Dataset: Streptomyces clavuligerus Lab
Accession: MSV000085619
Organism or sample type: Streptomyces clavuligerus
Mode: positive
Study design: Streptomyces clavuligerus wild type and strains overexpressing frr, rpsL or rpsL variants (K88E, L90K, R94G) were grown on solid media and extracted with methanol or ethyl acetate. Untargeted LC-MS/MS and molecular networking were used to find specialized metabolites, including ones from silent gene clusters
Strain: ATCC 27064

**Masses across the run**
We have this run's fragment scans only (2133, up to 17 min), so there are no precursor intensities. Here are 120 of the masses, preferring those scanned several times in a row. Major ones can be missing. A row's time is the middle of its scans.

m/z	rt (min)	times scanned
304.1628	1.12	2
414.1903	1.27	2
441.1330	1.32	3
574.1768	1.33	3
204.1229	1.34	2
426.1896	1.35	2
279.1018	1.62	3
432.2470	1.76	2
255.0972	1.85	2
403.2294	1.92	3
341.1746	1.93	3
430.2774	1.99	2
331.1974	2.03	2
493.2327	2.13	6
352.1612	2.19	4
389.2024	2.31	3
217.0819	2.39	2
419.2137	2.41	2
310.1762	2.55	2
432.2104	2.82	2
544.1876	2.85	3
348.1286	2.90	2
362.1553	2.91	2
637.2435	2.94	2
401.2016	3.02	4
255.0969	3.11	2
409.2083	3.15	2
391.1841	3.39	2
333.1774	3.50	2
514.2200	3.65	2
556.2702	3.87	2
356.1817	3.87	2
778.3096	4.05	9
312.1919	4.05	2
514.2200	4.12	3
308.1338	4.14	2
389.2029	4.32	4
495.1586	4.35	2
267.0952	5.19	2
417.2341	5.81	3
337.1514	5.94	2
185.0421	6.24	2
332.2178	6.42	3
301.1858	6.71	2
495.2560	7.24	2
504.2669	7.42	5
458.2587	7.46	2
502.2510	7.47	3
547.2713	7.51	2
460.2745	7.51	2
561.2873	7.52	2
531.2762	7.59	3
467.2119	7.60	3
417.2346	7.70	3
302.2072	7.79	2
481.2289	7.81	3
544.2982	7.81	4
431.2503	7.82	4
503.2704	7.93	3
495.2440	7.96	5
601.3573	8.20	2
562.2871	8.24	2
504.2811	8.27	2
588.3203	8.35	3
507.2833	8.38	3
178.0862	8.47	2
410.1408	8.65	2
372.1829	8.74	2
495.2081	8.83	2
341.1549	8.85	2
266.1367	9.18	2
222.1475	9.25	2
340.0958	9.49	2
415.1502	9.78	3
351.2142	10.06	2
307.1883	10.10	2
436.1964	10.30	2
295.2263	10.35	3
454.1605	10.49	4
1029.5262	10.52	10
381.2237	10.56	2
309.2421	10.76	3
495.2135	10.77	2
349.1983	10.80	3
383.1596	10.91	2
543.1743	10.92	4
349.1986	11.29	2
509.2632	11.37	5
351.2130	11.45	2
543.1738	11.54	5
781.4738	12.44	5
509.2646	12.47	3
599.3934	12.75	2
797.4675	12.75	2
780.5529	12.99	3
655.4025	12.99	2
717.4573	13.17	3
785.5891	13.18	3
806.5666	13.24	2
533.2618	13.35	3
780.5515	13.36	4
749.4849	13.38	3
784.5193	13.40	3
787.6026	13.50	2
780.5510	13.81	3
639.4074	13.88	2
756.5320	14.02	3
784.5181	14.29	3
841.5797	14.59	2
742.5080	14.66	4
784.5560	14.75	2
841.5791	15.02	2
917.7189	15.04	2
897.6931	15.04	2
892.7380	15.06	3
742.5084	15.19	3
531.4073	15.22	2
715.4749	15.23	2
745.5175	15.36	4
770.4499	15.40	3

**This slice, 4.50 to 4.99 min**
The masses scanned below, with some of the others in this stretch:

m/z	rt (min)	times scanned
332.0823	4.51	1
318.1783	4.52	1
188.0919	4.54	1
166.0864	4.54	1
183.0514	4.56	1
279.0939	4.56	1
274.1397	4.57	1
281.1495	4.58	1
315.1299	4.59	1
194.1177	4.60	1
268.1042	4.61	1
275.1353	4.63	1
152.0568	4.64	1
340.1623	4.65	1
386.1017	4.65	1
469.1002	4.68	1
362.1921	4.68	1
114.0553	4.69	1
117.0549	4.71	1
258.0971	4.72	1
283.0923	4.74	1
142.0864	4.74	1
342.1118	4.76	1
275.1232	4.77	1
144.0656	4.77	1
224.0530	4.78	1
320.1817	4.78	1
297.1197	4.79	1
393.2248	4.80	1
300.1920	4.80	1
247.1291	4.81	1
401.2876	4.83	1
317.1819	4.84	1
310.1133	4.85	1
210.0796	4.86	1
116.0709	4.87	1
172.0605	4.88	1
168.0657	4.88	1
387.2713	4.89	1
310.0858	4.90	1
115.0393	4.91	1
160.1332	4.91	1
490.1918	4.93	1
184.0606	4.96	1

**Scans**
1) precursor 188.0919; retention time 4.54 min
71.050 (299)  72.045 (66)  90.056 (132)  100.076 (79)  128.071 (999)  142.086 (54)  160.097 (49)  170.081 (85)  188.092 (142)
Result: Composition C8H14NO4+; not identified further.
Peak assignments: 71.050: C4H7O+ (C4H7NO3 lost) | 72.045: C3H6NO+ (C5H8O3 lost) | 90.056: C3H8NO2+ (C5H6O2 lost) | 100.076: C5H10NO+ (C3H4O3 lost) | 128.071: C6H10NO2+ (C2H4O2 lost) | 142.086: C7H12NO2+ (CH2O2 lost) | 160.097: C7H14NO3+ (CO lost) | 170.081: C8H12NO3+ (H2O lost) | 188.092: precursor

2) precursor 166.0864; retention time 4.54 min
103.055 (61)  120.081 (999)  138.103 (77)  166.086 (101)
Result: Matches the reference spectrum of Phenylalanine. Formula C9H11NO2, ion [M+H]+, structure NC(Cc1ccccc1)C(=O)O.
Peak assignments: 103.055: C8H7+ (CH5NO2 lost) | 120.081: C8H10N+ (CH2O2 lost) | 166.086: precursor

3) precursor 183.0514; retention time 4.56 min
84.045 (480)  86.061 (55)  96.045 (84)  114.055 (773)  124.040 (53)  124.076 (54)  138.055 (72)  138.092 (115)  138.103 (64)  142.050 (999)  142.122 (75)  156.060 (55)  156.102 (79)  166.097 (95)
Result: Best ion formula, uncertain: C6H7N4O3+. The call may need more than this one scan.

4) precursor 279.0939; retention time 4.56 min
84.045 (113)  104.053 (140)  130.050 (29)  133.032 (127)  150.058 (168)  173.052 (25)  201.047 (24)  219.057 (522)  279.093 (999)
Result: By mass alone: 130.050 C5H8NO3+, 84.045 C4H6NO+.

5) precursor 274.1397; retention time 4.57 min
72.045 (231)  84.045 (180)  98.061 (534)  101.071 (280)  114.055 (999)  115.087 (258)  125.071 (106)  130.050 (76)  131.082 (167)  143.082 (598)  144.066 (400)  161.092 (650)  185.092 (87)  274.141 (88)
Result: C11H20N3O5+; most likely C11H19N3O5 as [M+H]+. No structure assigned.
Peak assignments: 72.045: C3H6NO+ | 84.045: C4H6NO+ (C7H14N2O4 lost) | 98.061: C5H8NO+ (C6H12N2O4 lost) | 101.071: C4H9N2O+ (C7H11NO4 lost) | 114.055: C5H8NO2+ (C6H12N2O3 lost) | 115.087: C5H11N2O+ (C6H9NO4 lost) | 125.071: C6H9N2O+ (C5H11NO4 lost) | 130.050: C5H8NO3+ (C6H12N2O2 lost) | 131.082: C5H11N2O2+ (C6H9NO3 lost) | 143.082: C6H11N2O2+ (C5H9NO3 lost) | 144.066: C6H10NO3+ (C5H10N2O2 lost) | 161.092: C6H13N2O3+ (C5H7NO2 lost) | 185.092: C8H13N2O3+ (C3H7NO2 lost) | 274.141: precursor
Possible structures for C11H19N3O5 [M+H]+ (probability): CNC(=O)CCC(NC(=O)CCNC(C)=O)C(=O)O (in silico): 13% | CC(=O)NC(C)C(=O)NC(C)C(=O)NC(C)C(=O)O: 12% | other: 75%

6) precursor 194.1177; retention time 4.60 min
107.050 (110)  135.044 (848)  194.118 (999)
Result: [M]+ of C11H16NO2; a weak lead is (4-carboxyphenyl)methyl-trimethylazanium, C[N+](C)(C)Cc1ccc(C(=O)O)cc1 or something close to it.
Peak assignments: 107.050: C7H7O+ (C4H9NO lost) | 135.044: C8H7O2+ (C3H9N lost) | 194.118: precursor
Possible structures for C11H16NO2 [M]+ (probability): (4-carboxyphenyl)methyl-trimethylazanium, C[N+](C)(C)Cc1ccc(C(=O)O)cc1: 34% | (3-carboxyphenyl)methyl-trimethylazanium, C[N+](C)(C)Cc1cccc(C(=O)O)c1: 6% | other: 60%

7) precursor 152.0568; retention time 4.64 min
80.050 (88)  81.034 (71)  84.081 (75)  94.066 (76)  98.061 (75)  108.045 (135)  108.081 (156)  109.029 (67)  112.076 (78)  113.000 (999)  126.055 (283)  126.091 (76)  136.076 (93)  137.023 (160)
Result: Best ion formula, uncertain: C5H6N5O+. This scan alone may not settle the call. Some main peaks are unassigned, so the spectrum may be mixed.

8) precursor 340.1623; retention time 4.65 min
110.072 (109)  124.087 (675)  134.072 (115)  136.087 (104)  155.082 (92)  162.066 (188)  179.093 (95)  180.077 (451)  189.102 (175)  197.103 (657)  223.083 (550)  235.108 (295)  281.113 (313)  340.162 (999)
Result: Tentative formulas, best first: C14H22N5O5+, score 0.14. By mass alone: 162.066 C8H8N3O+, 155.082 C7H11N2O2+, 136.087 C7H10N3+, 134.072 C7H8N3+, 124.087 C6H10N3+, 110.072 C5H8N3+.

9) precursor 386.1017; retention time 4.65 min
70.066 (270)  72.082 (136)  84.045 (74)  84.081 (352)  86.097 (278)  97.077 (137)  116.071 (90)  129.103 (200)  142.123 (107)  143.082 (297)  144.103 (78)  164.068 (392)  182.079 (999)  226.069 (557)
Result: Tentative formulas, best first: C15H20N3O7S+, score 0.41. By mass alone: 143.082 C6H11N2O2+, 142.123 C8H16NO+, 129.103 C6H13N2O+, 116.071 C5H10NO2+, 86.097 C5H12N+.

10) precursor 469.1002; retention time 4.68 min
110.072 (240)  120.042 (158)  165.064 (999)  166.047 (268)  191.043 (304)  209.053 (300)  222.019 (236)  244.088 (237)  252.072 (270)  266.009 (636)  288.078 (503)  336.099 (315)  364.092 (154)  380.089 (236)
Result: [M+Na]+ of C16H22N4O9S; probably Cephamycin C, COC1(NC(=O)CCCC(N)C(=O)O)C(=O)N2C(C(=O)O)=C(COC(N)=O)CSC21 or a near isomer.
Peak assignments: 110.072: C5H8N3+ | 120.042: C5H7NNaO+ | 165.064: C6H10N2NaO2+ | 166.047: C6H9NNaO3+ | 191.043: C7H8N2NaO3+ | 209.053: C7H10N2NaO4+ | 252.072: C8H14NO8+ | 288.078: C12H15N3NaO2S+ (C4H7NO7 lost) | 336.099: C13H19N3NaO4S+ (C3H3NO5 lost) | 380.089: C14H19N3NaO6S+ (C2H3NO3 lost)
Possible structures for C16H22N4O9S [M+Na]+ (probability): Cephamycin C, COC1(NC(=O)CCCC(N)C(=O)O)C(=O)N2C(C(=O)O)=C(COC(N)=O)CSC21: 43% | COC1C(=O)N2C(C(=O)O)=C(COC(N)=O)C(NC(=O)CCCC(N)C(=O)O)SC12: 4% | other: 53%

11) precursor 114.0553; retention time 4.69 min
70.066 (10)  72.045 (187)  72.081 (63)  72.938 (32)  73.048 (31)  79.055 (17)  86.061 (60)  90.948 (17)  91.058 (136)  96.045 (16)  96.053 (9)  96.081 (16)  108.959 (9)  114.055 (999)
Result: C5H8NO2+; most likely C5H7NO2 as [M+H]+. No structure assigned.

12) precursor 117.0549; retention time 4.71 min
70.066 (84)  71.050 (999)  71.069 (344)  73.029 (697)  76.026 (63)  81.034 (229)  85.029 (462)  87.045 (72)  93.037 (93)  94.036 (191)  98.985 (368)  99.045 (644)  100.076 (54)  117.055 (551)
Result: C5H9O3+; most likely C5H8O3 as [M+H]+. No structure assigned.
Peak assignments: 71.050: C4H7O+ (CH2O2 lost) | 73.029: C3H5O2+ (C2H4O lost) | 81.034: C5H5O+ (2 H2O lost) | 85.029: C4H5O2+ (CH4O lost) | 87.045: C4H7O2+ (CH2O lost) | 99.045: C5H7O2+ (H2O lost) | 117.055: precursor

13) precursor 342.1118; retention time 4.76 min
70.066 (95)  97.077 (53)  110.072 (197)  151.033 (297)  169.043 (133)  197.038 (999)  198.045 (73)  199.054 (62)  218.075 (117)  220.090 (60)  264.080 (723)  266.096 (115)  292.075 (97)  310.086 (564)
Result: C14H20N3O5S+; most likely C14H19N3O5S as [M+H]+. No structure assigned.
Peak assignments: 70.066: C4H8N+ | 97.077: C5H9N2+ | 110.072: C5H8N3+ | 151.033: C7H7N2S+ (C7H13NO5 lost) | 169.043: C7H9N2OS+ (C7H11NO4 lost) | 197.038: C8H9N2O2S+ (C6H11NO3 lost) | 199.054: C8H11N2O2S+ (C6H9NO3 lost) | 218.075: C11H12N3S+ (C3H8O5 lost) | 220.090: C11H14N3S+ (C3H6O5 lost) | 264.080: C12H14N3O2S+ (C2H6O3 lost) | 266.096: C12H16N3O2S+ (C2H4O3 lost) | 292.075: C13H14N3O3S+ | 310.086: C13H16N3O4S+ (CH4O lost)

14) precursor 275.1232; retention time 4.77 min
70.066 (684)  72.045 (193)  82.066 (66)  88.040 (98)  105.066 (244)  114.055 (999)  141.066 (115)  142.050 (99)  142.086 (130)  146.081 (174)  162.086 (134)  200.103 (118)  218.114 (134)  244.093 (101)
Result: C11H19N2O6+; most likely C11H18N2O6 as [M+H]+. No structure assigned.
Peak assignments: 70.066: C4H8N+ | 72.045: C3H6NO+ | 82.066: C5H8N+ (C6H11NO6 lost) | 88.040: C3H6NO2+ (C8H13NO4 lost) | 105.066: C3H9N2O2+ (C8H10O4 lost) | 114.055: C5H8NO2+ (C6H11NO4 lost) | 141.066: C6H9N2O2+ (C5H10O4 lost) | 142.050: C6H8NO3+ (C5H11NO3 lost) | 142.086: C7H12NO2+ (C4H7NO4 lost) | 146.081: C6H12NO3+ (C5H7NO3 lost)

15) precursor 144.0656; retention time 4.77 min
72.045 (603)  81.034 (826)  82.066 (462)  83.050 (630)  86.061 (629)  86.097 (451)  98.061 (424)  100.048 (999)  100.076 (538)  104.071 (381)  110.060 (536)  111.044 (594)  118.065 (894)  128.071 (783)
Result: Composition C6H10NO3+; not identified further.
Peak assignments: 72.045: C3H6NO+ (C3H4O2 lost) | 81.034: C5H5O+ (CH5NO2 lost) | 82.066: C5H8N+ (CH2O3 lost) | 83.050: C5H7O+ (CH3NO2 lost) | 86.061: C4H8NO+ (C2H2O2 lost) | 98.061: C5H8NO+ (CH2O2 lost) | 100.076: C5H10NO+ (CO2 lost)

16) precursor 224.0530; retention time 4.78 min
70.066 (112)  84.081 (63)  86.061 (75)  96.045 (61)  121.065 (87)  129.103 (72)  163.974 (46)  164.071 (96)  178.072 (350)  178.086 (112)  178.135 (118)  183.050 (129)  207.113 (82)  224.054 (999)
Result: Best ion formula, uncertain: C8H11NNaO5+. Another ion of the same compound would help confirm this.

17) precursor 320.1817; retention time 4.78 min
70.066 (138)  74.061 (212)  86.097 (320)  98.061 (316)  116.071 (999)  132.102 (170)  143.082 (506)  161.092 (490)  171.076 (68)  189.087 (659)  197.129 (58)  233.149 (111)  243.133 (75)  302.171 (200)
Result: C13H26N3O6+; most likely C13H25N3O6 as [M+H]+. No structure assigned. Class: Carboxylic acids and derivatives.
Peak assignments: 70.066: C4H8N+ | 74.061: C3H8NO+ | 86.097: C5H12N+ | 98.061: C5H8NO+ | 116.071: C5H10NO2+ | 132.102: C6H14NO2+ (C7H12N2O4 lost) | 143.082: C6H11N2O2+ (C7H15NO4 lost) | 161.092: C6H13N2O3+ (C7H13NO3 lost) | 171.076: C7H11N2O3+ (C6H15NO3 lost) | 189.087: C7H13N2O4+ (C6H13NO2 lost) | 197.129: C10H17N2O2+ (C3H9NO4 lost) | 302.171: C13H24N3O5+ (H2O lost)
Possible structures for C13H25N3O6 [M+H]+ (probability): Ser-Thr-Ile, CCC(C)C(NC(=O)C(NC(=O)C(N)CO)C(C)O)C(=O)O: 11% | Ser-Thr-Leu, CC(C)CC(NC(=O)C(NC(=O)C(N)CO)C(C)O)C(=O)O: 10% | other: 79%

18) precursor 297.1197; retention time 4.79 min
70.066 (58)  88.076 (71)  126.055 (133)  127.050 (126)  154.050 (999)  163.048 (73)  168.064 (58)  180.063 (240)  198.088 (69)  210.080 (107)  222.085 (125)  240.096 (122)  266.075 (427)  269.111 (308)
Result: By mass alone: 154.050 C7H8NO3+, 127.050 C5H7N2O2+, 126.055 C6H8NO2+, 88.076 C4H10NO+, 70.066 C4H8N+.

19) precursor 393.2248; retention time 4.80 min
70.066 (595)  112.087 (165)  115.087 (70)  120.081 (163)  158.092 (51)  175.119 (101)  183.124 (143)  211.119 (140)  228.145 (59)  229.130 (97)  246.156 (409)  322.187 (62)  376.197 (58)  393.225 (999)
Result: [M+H]+ of C18H28N6O4; a weak lead is Ala-Arg-Phe, CC(N)C(=O)NC(CCCN=C(N)N)C(=O)NC(Cc1ccccc1)C(=O)O or something close to it. Class: Polypeptides.
Peak assignments: 70.066: C4H8N+ | 112.087: C5H10N3+ | 115.087: C5H11N2O+ | 120.081: C8H10N+ | 158.092: C6H12N3O2+ | 175.119: C6H15N4O2+ | 183.124: C8H15N4O+ | 211.119: C9H15N4O2+ (C9H14N2O2 lost) | 228.145: C9H18N5O2+ (C9H11NO2 lost) | 229.130: C9H17N4O3+ (C9H12N2O lost) | 246.156: C9H20N5O3+ (C9H9NO lost) | 393.225: precursor

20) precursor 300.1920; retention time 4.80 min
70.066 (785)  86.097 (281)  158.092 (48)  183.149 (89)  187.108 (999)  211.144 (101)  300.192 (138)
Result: C14H26N3O4+; most likely C14H25N3O4 as [M+H]+. No structure assigned.
Peak assignments: 70.066: C4H8N+ | 86.097: C5H12N+ | 158.092: C6H12N3O2+ (C8H14O2 lost) | 183.149: C10H19N2O+ (C4H7NO3 lost) | 187.108: C8H15N2O3+ (C6H11NO lost) | 211.144: C11H19N2O2+ (C3H7NO2 lost) | 300.192: precursor
Possible structures for C14H25N3O4 [M+H]+ (probability): Ile-Pro-Ala, CCC(C)C(N)C(=O)N1CCCC1C(=O)NC(C)C(=O)O: 16% | Leu-Pro-Ala, CC(C)CC(N)C(=O)N1CCCC1C(=O)NC(C)C(=O)O: 11% | other: 73%

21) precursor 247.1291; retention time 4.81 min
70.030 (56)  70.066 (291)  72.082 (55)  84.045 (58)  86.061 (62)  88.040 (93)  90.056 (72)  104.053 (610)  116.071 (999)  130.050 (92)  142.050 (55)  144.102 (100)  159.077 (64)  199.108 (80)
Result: C10H19N2O5+; most likely C10H18N2O5 as [M+H]+. No structure assigned.
Peak assignments: 70.030: C3H4NO+ (C7H15NO4 lost) | 70.066: C4H8N+ (C6H11NO5 lost) | 72.082: C4H10N+ (C6H9NO5 lost) | 84.045: C4H6NO+ (C6H13NO4 lost) | 86.061: C4H8NO+ (C6H11NO4 lost) | 88.040: C3H6NO2+ (C7H13NO3 lost) | 90.056: C3H8NO2+ (C7H11NO3 lost) | 116.071: C5H10NO2+ (C5H9NO3 lost) | 130.050: C5H8NO3+ (C5H11NO2 lost) | 142.050: C6H8NO3+ (C4H11NO2 lost) | 144.102: C7H14NO2+ (C3H5NO3 lost) | 159.077: C6H11N2O3+ (C4H8O2 lost) | 199.108: C9H15N2O3+ (CH4O2 lost)

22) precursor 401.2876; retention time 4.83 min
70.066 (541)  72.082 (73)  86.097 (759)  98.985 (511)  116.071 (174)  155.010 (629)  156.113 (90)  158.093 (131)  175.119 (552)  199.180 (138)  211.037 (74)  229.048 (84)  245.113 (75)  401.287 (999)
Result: [M+H]+ of C18H36N6O4; a weak lead is Ile-Arg-Leu, CCC(C)C(N)C(=O)NC(CCCN=C(N)N)C(=O)NC(CC(C)C)C(=O)O or something close to it. Class: Polypeptides.
Peak assignments: 70.066: C4H8N+ | 72.082: C4H10N+ | 86.097: C5H12N+ | 116.071: C5H10NO2+ | 156.113: C7H14N3O+ | 158.093: C6H12N3O2+ | 175.119: C6H15N4O2+ | 199.180: C11H23N2O+ | 401.287: precursor

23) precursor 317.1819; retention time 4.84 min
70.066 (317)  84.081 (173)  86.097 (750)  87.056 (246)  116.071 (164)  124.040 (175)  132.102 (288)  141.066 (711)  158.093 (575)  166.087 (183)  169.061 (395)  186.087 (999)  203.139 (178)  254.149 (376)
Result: C13H25N4O5+; most likely C13H24N4O5 as [M+H]+. No structure assigned.
Peak assignments: 70.066: C4H8N+ | 84.081: C5H10N+ | 86.097: C5H12N+ | 87.056: C3H7N2O+ | 116.071: C5H10NO2+ | 124.040: C6H6NO2+ (C7H19N3O3 lost) | 132.102: C6H14NO2+ (C7H11N3O3 lost) | 141.066: C6H9N2O2+ (C7H16N2O3 lost) | 158.093: C6H12N3O2+ (C7H13NO3 lost) | 166.087: C9H12NO2+ (C4H13N3O3 lost) | 169.061: C7H9N2O3+ (C6H16N2O2 lost) | 186.087: C7H12N3O3+ (C6H13NO2 lost) | 203.139: C9H19N2O3+ (C4H6N2O2 lost)
Possible structures for C13H24N4O5 [M+H]+ (probability): Ala-Asn-Leu, CC(C)CC(NC(=O)C(CC(N)=O)NC(=O)C(C)N)C(=O)O: 14% | Ala-Asn-Ile, CCC(C)C(NC(=O)C(CC(N)=O)NC(=O)C(C)N)C(=O)O: 7% | other: 79%

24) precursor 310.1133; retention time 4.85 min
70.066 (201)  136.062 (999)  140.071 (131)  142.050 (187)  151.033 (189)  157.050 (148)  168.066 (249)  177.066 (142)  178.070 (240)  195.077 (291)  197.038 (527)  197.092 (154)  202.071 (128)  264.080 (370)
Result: Best ion formula, uncertain: C11H20NO9+. Another ion of the same compound would help confirm this. Some main peaks are unassigned, so the spectrum may be mixed.

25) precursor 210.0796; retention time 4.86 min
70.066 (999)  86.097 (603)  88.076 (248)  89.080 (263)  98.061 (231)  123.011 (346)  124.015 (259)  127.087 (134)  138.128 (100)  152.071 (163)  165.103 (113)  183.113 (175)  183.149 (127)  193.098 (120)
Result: Tentatively 3[N-Morpholino]propane sulfonic acid, O=S(=O)(O)CCCN1CCOCC1 (C7H15NO4S, [M+H]+). The call may need more than this one scan.
Peak assignments: 70.066: C4H8N+ (C3H8O4S lost) | 86.097: C5H12N+ (C2H4O4S lost) | 88.076: C4H10NO+ (C3H6O3S lost) | 98.061: C5H8NO+ | 123.011: C3H7O3S+ (C4H9NO lost)
Possible structures for C7H15NO4S [M+H]+ (probability): 3[N-Morpholino]propane sulfonic acid, O=S(=O)(O)CCCN1CCOCC1: 65% | other: 35%

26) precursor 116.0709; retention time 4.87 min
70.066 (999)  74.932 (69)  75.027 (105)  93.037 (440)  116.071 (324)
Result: C5H10NO2+; most likely C5H9NO2 as [M+H]+. No structure assigned.
Peak assignments: 70.066: C4H8N+ (CH2O2 lost) | 116.071: precursor
Possible structures for C5H9NO2 [M+H]+ (probability): Proline, O=C(O)C1CCCN1: 36% | 2-(prop-1-enylamino)acetic acid, CC=CNCC(=O)O: 11% | 2-iminopentanoic acid, CCCC(=N)C(=O)O: 3% | other: 50%

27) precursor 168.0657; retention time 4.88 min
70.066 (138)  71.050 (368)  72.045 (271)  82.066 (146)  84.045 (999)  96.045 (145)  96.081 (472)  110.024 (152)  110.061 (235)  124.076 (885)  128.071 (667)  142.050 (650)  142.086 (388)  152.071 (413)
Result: Composition C8H10NO3+; not identified further.
Peak assignments: 70.066: C4H8N+ (C4H2O3 lost) | 71.050: C4H7O+ (C4H3NO2 lost) | 72.045: C3H6NO+ (C5H4O2 lost) | 82.066: C5H8N+ (C3H2O3 lost) | 84.045: C4H6NO+ (C4H4O2 lost) | 96.045: C5H6NO+ (C3H4O2 lost) | 96.081: C6H10N+ (C2O3 lost) | 110.024: C5H4NO2+ (C3H6O lost) | 110.061: C6H8NO+ (C2H2O2 lost) | 124.076: C7H10NO+ (CO2 lost) | 142.050: C6H8NO3+ (C2H2 lost)

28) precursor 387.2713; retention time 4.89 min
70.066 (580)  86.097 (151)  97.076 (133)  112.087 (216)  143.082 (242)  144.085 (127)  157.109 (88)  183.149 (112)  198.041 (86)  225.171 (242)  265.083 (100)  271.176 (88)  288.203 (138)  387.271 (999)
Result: C17H35N6O4+; most likely C17H34N6O4 as [M+H]+. No structure assigned.
Peak assignments: 70.066: C4H8N+ | 86.097: C5H12N+ | 97.076: C5H9N2+ | 112.087: C5H10N3+ | 143.082: C6H11N2O2+ | 157.109: C6H13N4O+ | 183.149: C10H19N2O+ | 225.171: C11H21N4O+ (C6H14N2O3 lost) | 271.176: C12H23N4O3+ (C5H12N2O lost) | 288.203: C12H26N5O3+ (C5H9NO lost) | 387.271: precursor

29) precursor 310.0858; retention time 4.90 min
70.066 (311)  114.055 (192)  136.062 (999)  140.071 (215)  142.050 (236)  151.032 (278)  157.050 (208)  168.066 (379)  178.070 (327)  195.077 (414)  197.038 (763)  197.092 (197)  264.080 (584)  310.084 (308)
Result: Mass differences fit CH2O2 to 264.080. By mass alone: 168.066 C8H10NO3+, 157.050 C7H9O4+, 142.050 C6H8NO3+, 140.071 C7H10NO2+, 114.055 C5H8NO2+.

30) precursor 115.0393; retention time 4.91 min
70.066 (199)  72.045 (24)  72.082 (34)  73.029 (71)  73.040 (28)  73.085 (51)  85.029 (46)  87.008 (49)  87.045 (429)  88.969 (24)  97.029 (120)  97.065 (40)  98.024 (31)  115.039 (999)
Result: Mass differences fit H2O to 97.029, CO to 87.045, C2H4 to 87.008, C2H2O to 73.029. By mass alone: 97.029 C5H5O2+, 87.045 C4H7O2+, 87.008 C3H3O3+, 85.029 C4H5O2+, 73.040 C2H5N2O+.

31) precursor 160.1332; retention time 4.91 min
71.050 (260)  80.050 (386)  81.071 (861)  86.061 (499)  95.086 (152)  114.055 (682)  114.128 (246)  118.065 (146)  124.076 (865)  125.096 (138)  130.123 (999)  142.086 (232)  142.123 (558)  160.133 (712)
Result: Composition C8H18NO2+; not identified further.
Peak assignments: 71.050: C4H7O+ (C4H11NO lost) | 80.050: C5H6N+ | 81.071: C6H9+ | 86.061: C4H8NO+ (C4H10O lost) | 95.086: C7H11+ | 114.128: C7H16N+ (CH2O2 lost) | 125.096: C8H13O+ (H2O + NH3 lost) | 130.123: C7H16NO+ (CH2O lost) | 142.123: C8H16NO+ (H2O lost) | 160.133: precursor

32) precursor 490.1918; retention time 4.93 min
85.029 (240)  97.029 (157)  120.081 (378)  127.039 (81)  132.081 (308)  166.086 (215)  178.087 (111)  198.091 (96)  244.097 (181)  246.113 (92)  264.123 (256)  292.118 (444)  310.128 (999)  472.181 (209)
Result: C21H32NO12+; most likely C21H31NO12 as [M+H]+. No structure assigned.
Peak assignments: 85.029: C4H5O2+ | 97.029: C5H5O2+ | 120.081: C8H10N+ | 127.039: C6H7O3+ | 132.081: C9H10N+ | 166.086: C9H12NO2+ | 178.087: C10H12NO2+ | 244.097: C14H14NO3+ | 246.113: C14H16NO3+ | 292.118: C15H18NO5+ (C6H14O7 lost) | 310.128: C15H20NO6+ (C6H12O6 lost)
Possible structures for C21H31NO12 [M+H]+ (probability): O=C(O)C(Cc1ccccc1)NCC1(O)OCC(O)C(OC2OC(CO)C(O)C(O)C2O)C1O: 19% | O=C(O)C(Cc1ccccc1)NCC1(O)OC(CO)C(OC2OC(CO)C(O)C(O)C2O)C1O (in silico): 5% | other: 76%

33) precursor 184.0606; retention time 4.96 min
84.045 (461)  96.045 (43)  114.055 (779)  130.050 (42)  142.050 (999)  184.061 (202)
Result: Composition C8H10NO4+; not identified further. Class: Carboxylic acids and derivatives.
Peak assignments: 84.045: C4H6NO+ (C4H4O3 lost) | 96.045: C5H6NO+ (C3H4O3 lost) | 114.055: C5H8NO2+ (C3H2O2 lost) | 130.050: C5H8NO3+ (C3H2O lost) | 142.050: C6H8NO3+ (C2H2O lost) | 184.061: precursor
Possible structures (probability): 1-(2-carboxyethyl)-5-oxopyrrolidine-2-carboxylic acid, O=C(O)CCN1C(=O)CCC1C(=O)O as [M+H-H2O]+: 33% | 2-(1-carboxyethylamino)pentanedioic acid, CC(NC(CCC(=O)O)C(=O)O)C(=O)O as [M+H-2H2O]+: 4% | other: 63%

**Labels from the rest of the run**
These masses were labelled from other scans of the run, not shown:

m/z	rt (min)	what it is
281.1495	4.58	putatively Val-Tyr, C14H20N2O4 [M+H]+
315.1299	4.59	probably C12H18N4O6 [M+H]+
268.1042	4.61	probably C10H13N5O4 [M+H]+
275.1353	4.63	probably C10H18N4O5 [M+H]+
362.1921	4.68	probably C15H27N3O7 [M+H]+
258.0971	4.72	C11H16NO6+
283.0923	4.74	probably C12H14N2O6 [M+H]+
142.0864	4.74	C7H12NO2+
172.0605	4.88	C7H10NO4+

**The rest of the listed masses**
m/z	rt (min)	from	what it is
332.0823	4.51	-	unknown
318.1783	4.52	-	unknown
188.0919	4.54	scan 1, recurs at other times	C8H14NO4+ (perhaps background, or a peak's tail)
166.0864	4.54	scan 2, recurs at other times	putatively Phenylalanine, C9H11NO2 [M+H]+ (perhaps background, or a peak's tail)
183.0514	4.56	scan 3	tentatively C6H7N4O3+
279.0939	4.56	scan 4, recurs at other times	unknown (perhaps background, or a peak's tail)
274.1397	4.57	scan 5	probably C11H19N3O5 [M+H]+
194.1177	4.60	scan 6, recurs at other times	tentatively (4-carboxyphenyl)methyl-trimethylazanium or an isomer, C11H16NO2 [M]+, usually a lab contaminant (perhaps background, or a peak's tail)
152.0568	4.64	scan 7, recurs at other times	tentatively C5H6N5O+ (the spectrum may be mixed) (perhaps background, or a peak's tail)
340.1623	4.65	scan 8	unknown
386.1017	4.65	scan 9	unknown
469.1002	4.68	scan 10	likely Cephamycin C or an isomer, C16H22N4O9S [M+Na]+
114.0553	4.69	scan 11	probably C5H7NO2 [M+H]+
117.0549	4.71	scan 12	probably C5H8O3 [M+H]+
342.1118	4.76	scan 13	probably C14H19N3O5S [M+H]+
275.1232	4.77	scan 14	probably C11H18N2O6 [M+H]+
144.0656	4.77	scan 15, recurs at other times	C6H10NO3+ (perhaps background, or a peak's tail)
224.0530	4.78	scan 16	tentatively C8H11NNaO5+
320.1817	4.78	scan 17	probably C13H25N3O6 [M+H]+
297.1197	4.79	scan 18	unknown
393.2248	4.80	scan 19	tentatively Ala-Arg-Phe or an isomer, C18H28N6O4 [M+H]+
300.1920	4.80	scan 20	probably C14H25N3O4 [M+H]+
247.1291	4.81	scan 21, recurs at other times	probably C10H18N2O5 [M+H]+ (perhaps background, or a peak's tail)
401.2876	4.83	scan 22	tentatively Ile-Arg-Leu or an isomer, C18H36N6O4 [M+H]+
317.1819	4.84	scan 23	probably C13H24N4O5 [M+H]+
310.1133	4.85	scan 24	tentatively C11H20NO9+ (the spectrum may be mixed)
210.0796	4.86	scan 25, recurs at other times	tentatively 3[N-Morpholino]propane sulfonic acid, C7H15NO4S [M+H]+, usually a lab contaminant (perhaps background, or a peak's tail)
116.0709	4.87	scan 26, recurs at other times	probably C5H9NO2 [M+H]+ (perhaps background, or a peak's tail)
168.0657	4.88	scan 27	C8H10NO3+
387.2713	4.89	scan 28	probably C17H34N6O4 [M+H]+
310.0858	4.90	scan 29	unknown
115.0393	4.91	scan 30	unknown
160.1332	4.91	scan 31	C8H18NO2+
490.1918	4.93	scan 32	probably C21H31NO12 [M+H]+
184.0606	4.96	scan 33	C8H10NO4+